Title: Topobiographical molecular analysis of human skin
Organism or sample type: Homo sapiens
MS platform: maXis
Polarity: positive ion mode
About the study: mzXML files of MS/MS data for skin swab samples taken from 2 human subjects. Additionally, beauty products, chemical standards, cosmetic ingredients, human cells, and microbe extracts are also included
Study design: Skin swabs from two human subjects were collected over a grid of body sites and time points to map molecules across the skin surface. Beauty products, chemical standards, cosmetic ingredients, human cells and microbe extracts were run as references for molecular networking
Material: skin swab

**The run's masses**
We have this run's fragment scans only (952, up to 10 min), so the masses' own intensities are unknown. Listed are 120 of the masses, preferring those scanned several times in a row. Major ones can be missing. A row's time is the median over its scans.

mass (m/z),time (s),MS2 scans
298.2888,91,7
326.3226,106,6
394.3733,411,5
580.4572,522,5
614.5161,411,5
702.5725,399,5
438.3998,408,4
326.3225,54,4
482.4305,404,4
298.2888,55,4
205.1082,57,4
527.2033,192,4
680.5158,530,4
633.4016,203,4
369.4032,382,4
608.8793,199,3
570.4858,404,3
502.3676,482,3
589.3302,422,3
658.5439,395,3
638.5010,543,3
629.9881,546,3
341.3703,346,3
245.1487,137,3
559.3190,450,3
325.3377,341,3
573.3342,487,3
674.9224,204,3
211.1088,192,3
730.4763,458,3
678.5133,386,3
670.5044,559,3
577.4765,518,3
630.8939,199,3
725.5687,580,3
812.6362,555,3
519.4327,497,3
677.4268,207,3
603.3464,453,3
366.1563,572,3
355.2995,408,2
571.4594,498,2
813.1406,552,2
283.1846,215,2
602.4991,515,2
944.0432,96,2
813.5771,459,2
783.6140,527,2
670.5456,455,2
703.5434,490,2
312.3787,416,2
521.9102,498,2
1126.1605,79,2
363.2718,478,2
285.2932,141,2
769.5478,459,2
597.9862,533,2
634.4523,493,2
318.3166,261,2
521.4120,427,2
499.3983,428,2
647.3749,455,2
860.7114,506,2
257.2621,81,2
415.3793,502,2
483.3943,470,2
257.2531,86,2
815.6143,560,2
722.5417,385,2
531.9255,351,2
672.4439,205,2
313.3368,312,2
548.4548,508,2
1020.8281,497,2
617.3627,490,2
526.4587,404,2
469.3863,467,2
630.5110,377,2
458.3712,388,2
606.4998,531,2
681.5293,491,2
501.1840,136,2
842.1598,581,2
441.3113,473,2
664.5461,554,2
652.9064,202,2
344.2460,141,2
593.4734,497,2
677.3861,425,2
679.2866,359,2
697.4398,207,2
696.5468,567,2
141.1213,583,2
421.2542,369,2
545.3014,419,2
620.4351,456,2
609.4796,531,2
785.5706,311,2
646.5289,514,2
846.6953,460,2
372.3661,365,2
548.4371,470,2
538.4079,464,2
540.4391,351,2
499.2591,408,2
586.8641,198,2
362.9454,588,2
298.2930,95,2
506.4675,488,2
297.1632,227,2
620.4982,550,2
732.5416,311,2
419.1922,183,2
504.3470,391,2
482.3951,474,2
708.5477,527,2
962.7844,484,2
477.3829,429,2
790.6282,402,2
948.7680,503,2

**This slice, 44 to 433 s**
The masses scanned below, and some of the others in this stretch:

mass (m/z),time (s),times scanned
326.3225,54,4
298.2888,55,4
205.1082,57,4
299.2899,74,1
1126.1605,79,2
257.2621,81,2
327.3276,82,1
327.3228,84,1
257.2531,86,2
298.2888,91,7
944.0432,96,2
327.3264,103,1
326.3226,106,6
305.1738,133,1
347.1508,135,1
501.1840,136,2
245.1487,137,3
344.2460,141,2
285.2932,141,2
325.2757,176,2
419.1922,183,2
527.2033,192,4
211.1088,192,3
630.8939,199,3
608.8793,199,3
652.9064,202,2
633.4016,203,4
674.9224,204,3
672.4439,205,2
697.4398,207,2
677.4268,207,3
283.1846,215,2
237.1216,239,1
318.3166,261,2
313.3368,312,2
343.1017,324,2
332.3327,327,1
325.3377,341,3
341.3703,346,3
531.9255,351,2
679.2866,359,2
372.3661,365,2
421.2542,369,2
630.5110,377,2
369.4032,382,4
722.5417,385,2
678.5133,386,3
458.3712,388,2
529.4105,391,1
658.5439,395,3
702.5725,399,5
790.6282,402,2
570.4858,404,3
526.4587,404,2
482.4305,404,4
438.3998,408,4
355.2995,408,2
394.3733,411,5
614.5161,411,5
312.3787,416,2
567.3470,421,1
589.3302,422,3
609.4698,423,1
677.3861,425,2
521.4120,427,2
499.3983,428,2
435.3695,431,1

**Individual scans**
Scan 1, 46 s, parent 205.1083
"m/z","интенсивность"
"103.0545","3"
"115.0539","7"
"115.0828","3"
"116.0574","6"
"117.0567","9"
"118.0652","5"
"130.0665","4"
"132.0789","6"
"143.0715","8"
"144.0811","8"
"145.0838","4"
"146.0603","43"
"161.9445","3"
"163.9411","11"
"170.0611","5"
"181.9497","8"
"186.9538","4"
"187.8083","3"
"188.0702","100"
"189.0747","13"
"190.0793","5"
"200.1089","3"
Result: Tentative composition C10H13N4O+. Another ion of the same compound would help confirm this.

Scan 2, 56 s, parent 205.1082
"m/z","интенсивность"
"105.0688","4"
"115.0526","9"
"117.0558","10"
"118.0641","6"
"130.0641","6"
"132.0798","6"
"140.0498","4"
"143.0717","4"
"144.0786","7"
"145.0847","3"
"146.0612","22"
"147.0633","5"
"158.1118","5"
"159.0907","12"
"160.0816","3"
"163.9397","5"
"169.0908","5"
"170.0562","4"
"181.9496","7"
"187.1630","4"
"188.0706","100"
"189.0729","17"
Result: Tentative composition C10H13N4O+. Another ion of the same compound would help confirm this.

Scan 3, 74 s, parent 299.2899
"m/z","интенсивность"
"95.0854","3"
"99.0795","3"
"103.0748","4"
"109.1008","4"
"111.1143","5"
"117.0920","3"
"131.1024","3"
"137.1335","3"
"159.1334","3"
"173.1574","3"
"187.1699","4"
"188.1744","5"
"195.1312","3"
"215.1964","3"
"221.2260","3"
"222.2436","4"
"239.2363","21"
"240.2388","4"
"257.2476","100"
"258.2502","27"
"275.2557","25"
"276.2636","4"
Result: Tentative composition C19H39O2+. (p = 0.75).
Possible structures for C19H38O2 [M+H]+ (probability): Isopropyl palmitate, CCCCCCCCCCCCCCCC(=O)OC(C)C: 0.19; Methyl stearate, CCCCCCCCCCCCCCCCCC(=O)OC: 0.04; something else: 0.77
Peak formulas, by exact mass: 103.0748 C5H11O2+; 109.1008 C8H13+; 187.1699 C11H23O2+; 239.2363 C16H31O+ (C3H8O lost); 257.2476 C16H33O2+ (C3H6 lost)

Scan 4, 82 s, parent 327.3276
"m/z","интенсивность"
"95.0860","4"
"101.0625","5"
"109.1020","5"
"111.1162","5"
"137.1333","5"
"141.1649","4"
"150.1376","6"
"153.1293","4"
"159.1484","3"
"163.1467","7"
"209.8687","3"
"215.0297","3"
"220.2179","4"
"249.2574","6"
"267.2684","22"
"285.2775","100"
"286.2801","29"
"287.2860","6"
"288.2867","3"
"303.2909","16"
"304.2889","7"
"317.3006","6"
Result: Tentative composition C21H43O2+. This scan alone may not settle the call. (p = 0.71).
Possible structures for C21H42O2 [M+H]+ (probability): propan-2-yl octadecanoate, CCCCCCCCCCCCCCCCCC(=O)OC(C)C: 0.07; propyl octadecanoate, CCCCCCCCCCCCCCCCCC(=O)OCCC: 0.03; something else: 0.90
Peak formulas, by exact mass: 109.1020 C8H13+; 111.1162 C8H15+; 137.1333 C10H17+; 163.1467 C12H19+; 249.2574 C18H33+; 267.2684 C18H35O+ (C3H8O lost); 285.2775 C18H37O2+ (C3H6 lost)

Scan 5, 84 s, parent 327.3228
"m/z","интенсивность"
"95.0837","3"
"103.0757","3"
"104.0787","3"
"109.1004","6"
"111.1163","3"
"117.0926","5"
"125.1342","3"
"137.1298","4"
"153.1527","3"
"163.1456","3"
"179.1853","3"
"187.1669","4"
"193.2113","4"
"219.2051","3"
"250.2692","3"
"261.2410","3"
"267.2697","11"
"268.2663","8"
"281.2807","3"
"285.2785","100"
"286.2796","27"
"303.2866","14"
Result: Tentative composition C21H43O2+. This scan alone may not settle the call. (p = 0.71).
Possible structures for C21H42O2 [M+H]+ (probability): propan-2-yl octadecanoate, CCCCCCCCCCCCCCCCCC(=O)OC(C)C: 0.07; propyl octadecanoate, CCCCCCCCCCCCCCCCCC(=O)OCCC: 0.03; something else: 0.90
Peak formulas, by exact mass: 109.1004 C8H13+; 137.1298 C10H17+; 187.1669 C11H23O2+; 267.2697 C18H35O+ (C3H8O lost); 285.2785 C18H37O2+ (C3H6 lost)

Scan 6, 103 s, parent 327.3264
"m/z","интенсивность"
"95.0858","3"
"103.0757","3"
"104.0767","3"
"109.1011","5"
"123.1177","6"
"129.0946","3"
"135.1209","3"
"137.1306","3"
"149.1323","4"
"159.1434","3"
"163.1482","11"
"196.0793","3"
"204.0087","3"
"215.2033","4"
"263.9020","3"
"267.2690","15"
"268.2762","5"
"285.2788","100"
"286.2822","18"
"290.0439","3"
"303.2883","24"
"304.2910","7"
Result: Tentative composition C21H43O2+. This scan alone may not settle the call. (p = 0.70).
Peak formulas, by exact mass: 109.1011 C8H13+; 123.1177 C9H15+; 149.1323 C11H17+; 163.1482 C12H19+; 267.2690 C18H35O+ (C3H8O lost); 285.2788 C18H37O2+ (C3H6 lost)

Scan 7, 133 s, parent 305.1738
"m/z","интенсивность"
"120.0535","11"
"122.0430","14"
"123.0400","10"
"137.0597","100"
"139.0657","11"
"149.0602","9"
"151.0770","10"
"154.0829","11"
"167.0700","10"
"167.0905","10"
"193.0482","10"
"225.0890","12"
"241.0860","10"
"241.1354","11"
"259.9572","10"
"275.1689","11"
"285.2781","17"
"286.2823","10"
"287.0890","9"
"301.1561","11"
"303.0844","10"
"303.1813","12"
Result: Tentative composition C18H25O4+. This scan alone may not settle the call.

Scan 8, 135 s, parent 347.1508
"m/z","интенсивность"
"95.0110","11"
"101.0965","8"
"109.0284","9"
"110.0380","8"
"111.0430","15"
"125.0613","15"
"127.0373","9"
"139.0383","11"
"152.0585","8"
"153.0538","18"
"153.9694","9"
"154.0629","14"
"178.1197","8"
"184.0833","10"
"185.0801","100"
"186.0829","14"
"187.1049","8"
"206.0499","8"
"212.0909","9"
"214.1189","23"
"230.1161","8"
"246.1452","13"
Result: Tentative composition C19H23O6+. This scan alone may not settle the call. (p = 0.73).
Peak formulas, by exact mass: 95.0110 C5H3O2+; 101.0965 C6H13O+; 109.0284 C6H5O2+; 111.0430 C6H7O2+; 127.0373 C6H7O3+; 139.0383 C7H7O3+; 153.0538 C8H9O3+; 185.0801 C9H13O4+

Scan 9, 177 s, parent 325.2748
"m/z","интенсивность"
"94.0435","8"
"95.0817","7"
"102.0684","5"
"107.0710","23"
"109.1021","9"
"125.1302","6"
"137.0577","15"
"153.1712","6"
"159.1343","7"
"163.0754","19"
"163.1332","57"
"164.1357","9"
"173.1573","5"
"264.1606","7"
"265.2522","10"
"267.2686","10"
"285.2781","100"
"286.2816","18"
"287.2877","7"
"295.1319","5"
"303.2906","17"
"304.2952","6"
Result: Tentative composition C20H37O3+. The call may need more than this one scan. (p = 0.69).
Peak formulas, by exact mass: 107.0710 C4H11O3+; 109.1021 C8H13+; 125.1302 C9H17+; 137.0577 C8H9O2+; 163.1332 C8H19O3+; 265.2522 C18H33O+ (C2H4O2 lost); 267.2686 C18H35O+ (C2H2O2 lost)

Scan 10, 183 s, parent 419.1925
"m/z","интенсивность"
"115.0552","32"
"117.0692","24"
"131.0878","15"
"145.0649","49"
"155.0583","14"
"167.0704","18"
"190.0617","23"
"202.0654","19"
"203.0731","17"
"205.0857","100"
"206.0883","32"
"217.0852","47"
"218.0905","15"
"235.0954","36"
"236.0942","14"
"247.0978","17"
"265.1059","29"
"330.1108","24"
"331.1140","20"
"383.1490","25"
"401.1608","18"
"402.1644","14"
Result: Likely metal adduct ion. (p = 0.56)

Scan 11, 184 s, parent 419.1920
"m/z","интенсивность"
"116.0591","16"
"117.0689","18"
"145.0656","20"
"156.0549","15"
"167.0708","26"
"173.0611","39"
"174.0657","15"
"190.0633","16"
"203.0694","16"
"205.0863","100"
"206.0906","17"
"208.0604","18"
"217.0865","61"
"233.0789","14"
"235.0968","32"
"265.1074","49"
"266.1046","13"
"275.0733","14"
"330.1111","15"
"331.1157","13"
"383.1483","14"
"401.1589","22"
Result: Likely metal adduct ion. (p = 0.56)

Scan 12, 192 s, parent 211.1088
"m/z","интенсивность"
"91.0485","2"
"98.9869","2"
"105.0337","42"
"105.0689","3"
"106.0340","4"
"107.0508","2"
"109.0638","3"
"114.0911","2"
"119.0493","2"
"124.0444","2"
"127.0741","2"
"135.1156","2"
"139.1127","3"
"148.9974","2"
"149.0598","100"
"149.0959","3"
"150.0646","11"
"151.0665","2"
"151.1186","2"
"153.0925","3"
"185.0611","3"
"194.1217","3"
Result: Tentative composition C8H20O4P+. The call may need more than this one scan. Some main peaks are unassigned, so the spectrum may be mixed.

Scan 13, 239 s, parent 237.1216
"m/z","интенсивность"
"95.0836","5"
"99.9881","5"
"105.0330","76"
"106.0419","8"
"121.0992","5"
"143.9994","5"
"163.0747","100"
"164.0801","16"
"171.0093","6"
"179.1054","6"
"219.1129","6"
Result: Likely formula C12H16N2O3 ([M+H]+, ion C12H17N2O3+). (p = 0.72).
Peak formulas, by exact mass: 95.0836 C7H11+; 105.0330 C7H5O+; 121.0992 C9H13+; 163.0747 C10H11O2+ (C2H6N2O lost); 179.1054 C11H15O2+ (CH2N2O lost); 219.1129 C12H15N2O2+ (H2O lost)

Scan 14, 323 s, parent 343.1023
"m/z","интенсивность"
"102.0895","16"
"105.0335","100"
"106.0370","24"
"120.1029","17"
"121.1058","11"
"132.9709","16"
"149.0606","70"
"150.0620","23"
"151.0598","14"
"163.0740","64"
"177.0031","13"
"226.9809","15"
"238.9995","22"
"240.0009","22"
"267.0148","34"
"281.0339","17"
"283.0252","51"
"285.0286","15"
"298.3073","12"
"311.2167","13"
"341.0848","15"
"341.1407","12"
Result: Reads as calcium adduct ion (CaC18H23O2S+). (p = 0.55)

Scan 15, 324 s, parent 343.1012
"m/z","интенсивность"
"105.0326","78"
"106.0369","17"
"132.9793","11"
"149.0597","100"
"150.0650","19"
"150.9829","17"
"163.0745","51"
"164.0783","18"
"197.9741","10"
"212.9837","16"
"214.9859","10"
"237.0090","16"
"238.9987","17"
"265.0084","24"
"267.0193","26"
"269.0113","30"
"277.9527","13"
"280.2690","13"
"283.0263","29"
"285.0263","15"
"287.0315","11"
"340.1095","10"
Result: Reads as calcium adduct ion (CaC18H23O2S+). (p = 0.55)

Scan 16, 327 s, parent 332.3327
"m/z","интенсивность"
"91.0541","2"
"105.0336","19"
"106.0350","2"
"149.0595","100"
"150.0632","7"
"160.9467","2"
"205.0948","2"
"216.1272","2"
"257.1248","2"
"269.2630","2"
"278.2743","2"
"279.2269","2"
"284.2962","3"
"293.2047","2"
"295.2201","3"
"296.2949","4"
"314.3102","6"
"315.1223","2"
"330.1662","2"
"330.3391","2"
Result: Tentative composition C23H42N+. Some main peaks are unassigned, so the spectrum may be mixed.

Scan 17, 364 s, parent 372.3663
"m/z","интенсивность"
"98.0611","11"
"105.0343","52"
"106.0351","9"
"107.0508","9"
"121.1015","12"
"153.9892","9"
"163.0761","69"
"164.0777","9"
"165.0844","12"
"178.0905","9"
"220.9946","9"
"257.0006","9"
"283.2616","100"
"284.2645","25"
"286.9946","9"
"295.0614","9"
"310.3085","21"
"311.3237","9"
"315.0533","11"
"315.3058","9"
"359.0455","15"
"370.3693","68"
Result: Tentative composition C22H47N2O2+. The selected precursor is its M+1 isotope peak.

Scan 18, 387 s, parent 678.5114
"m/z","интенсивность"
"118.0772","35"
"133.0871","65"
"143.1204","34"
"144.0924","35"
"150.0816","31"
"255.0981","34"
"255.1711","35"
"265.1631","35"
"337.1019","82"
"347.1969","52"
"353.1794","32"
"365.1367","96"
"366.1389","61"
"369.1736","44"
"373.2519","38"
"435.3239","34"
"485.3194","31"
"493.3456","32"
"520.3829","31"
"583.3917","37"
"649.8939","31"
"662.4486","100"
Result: Tentative composition C36H73NO8P+. This scan alone may not settle the call.

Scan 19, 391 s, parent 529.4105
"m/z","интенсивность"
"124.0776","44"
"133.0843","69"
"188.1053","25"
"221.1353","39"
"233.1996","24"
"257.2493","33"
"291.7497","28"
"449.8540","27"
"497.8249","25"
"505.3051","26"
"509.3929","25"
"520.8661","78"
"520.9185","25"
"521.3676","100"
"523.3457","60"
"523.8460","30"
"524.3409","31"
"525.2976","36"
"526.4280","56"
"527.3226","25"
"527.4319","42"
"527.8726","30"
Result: Tentative composition C30H57O7+. Another ion of the same compound would help confirm this.

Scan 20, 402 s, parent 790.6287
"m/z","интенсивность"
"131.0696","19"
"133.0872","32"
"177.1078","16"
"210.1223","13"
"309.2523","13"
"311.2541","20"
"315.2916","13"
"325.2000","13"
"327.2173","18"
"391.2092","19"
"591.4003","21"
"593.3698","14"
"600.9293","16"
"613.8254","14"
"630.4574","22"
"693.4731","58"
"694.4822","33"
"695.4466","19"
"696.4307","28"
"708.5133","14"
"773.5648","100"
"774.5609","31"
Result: Tentative composition C44H89NO8P+. This scan alone may not settle the call.

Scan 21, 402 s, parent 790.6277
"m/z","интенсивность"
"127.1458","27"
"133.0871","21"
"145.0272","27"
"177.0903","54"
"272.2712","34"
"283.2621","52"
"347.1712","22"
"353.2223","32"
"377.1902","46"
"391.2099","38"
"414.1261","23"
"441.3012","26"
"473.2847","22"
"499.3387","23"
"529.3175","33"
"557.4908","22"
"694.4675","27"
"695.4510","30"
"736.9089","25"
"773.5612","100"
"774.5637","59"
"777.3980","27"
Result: Tentative composition C44H89NO8P+. This scan alone may not settle the call.

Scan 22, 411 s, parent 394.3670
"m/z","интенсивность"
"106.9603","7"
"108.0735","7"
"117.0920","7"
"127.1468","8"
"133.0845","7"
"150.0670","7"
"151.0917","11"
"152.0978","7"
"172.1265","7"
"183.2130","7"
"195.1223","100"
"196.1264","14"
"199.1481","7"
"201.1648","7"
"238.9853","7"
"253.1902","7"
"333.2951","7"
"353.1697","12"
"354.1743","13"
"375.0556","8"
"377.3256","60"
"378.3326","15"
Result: Tentative composition C23H49NNaO2+. Another ion of the same compound would help confirm this.

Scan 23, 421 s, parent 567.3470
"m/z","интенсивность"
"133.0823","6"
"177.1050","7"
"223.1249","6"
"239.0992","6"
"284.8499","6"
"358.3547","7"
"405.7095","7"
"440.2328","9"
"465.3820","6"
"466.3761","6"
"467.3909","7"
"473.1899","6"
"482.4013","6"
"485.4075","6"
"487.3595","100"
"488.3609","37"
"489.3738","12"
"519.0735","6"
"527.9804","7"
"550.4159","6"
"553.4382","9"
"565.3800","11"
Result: Tentative composition C29H52NaO9+. Another ion of the same compound would help confirm this. (p = 0.73)

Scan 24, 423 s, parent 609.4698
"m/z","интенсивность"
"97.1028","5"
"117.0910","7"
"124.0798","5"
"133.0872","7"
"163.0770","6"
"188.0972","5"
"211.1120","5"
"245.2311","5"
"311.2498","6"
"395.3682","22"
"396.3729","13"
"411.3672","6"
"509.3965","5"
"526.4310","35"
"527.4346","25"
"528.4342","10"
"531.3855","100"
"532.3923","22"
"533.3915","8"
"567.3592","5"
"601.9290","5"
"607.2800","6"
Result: Tentative composition C34H66NaO7+. Another ion of the same compound would help confirm this.

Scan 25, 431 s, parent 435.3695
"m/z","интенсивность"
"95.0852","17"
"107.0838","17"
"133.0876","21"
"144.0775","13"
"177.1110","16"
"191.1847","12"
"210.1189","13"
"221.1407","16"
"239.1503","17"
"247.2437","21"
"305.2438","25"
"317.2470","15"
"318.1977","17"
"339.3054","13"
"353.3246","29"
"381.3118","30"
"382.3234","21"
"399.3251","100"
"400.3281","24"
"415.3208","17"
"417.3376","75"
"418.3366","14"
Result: Tentative composition C24H51O6+. This scan alone may not settle the call. Some main peaks are unassigned, so the spectrum may be mixed.

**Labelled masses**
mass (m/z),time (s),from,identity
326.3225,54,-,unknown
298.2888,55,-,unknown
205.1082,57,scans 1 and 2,tentatively C10H13N4O+
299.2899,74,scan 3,tentatively C19H39O2+
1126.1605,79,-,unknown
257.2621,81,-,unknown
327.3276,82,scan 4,tentatively C21H43O2+
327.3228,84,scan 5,tentatively C21H43O2+
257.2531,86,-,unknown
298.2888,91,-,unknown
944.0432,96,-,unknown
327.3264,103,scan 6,tentatively C21H43O2+
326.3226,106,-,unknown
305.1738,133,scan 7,tentatively C18H25O4+
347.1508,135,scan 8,tentatively C19H23O6+
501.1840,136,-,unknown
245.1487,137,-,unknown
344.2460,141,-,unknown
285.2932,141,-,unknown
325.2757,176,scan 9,tentatively C20H37O3+
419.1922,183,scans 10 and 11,probably a metal adduct ion
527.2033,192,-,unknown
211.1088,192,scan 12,tentatively C8H20O4P+ (the spectrum may be mixed)
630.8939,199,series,"likely a PEG-type polymer or detergent, one of a series 44.026 Da apart in neutral mass"
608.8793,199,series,"likely a PEG-type polymer or detergent, one of a series 44.026 Da apart in neutral mass"
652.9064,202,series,"likely a PEG-type polymer or detergent, one of a series 44.026 Da apart in neutral mass"
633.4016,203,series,"likely a PEG-type polymer or detergent, one of a series 44.026 Da apart in neutral mass"
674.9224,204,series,"likely a PEG-type polymer or detergent, one of a series 44.026 Da apart in neutral mass"
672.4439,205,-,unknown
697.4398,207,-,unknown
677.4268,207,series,"likely a PEG-type polymer or detergent, one of a series 44.026 Da apart in neutral mass"
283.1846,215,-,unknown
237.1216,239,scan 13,probably C12H16N2O3 [M+H]+
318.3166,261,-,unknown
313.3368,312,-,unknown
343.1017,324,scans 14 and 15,probably a calcium adduct ion
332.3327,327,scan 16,tentatively C23H42N+ (the spectrum may be mixed)
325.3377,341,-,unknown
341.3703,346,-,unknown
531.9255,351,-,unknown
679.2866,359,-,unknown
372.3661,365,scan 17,perhaps an isotope peak of C22H47N2O2+
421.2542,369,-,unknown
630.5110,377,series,"likely a PEG-type polymer or detergent, one of a series 44.026 Da apart in neutral mass"
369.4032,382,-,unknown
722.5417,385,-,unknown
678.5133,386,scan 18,tentatively C36H73NO8P+
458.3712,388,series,"likely a PEG-type polymer or detergent, one of a series 44.026 Da apart in neutral mass"
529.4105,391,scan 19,"tentatively C30H57O7+, in a PEG-type series, so probably a contaminant"
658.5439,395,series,"likely a PEG-type polymer or detergent, one of a series 44.026 Da apart in neutral mass"
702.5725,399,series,"likely a PEG-type polymer or detergent, one of a series 44.026 Da apart in neutral mass"
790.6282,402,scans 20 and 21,"tentatively C44H89NO8P+, in a PEG-type series, so probably a contaminant"
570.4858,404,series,"likely a PEG-type polymer or detergent, one of a series 44.026 Da apart in neutral mass"
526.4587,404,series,"likely a PEG-type polymer or detergent, one of a series 44.026 Da apart in neutral mass"
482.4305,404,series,"likely a PEG-type polymer or detergent, one of a series 44.026 Da apart in neutral mass"
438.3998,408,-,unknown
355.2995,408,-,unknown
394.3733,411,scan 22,tentatively C23H49NNaO2+
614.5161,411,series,"likely a PEG-type polymer or detergent, one of a series 44.026 Da apart in neutral mass"
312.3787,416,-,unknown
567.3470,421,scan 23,tentatively C29H52NaO9+
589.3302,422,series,"likely a PEG-type polymer or detergent, one of a series 44.026 Da apart in neutral mass"
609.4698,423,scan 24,tentatively C34H66NaO7+
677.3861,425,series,"likely a PEG-type polymer or detergent, one of a series 44.026 Da apart in neutral mass"
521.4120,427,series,"likely a PEG-type polymer or detergent, one of a series 44.026 Da apart in neutral mass"
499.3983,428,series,"likely a PEG-type polymer or detergent, one of a series 44.026 Da apart in neutral mass"
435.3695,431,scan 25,tentatively C24H51O6+ (the spectrum may be mixed)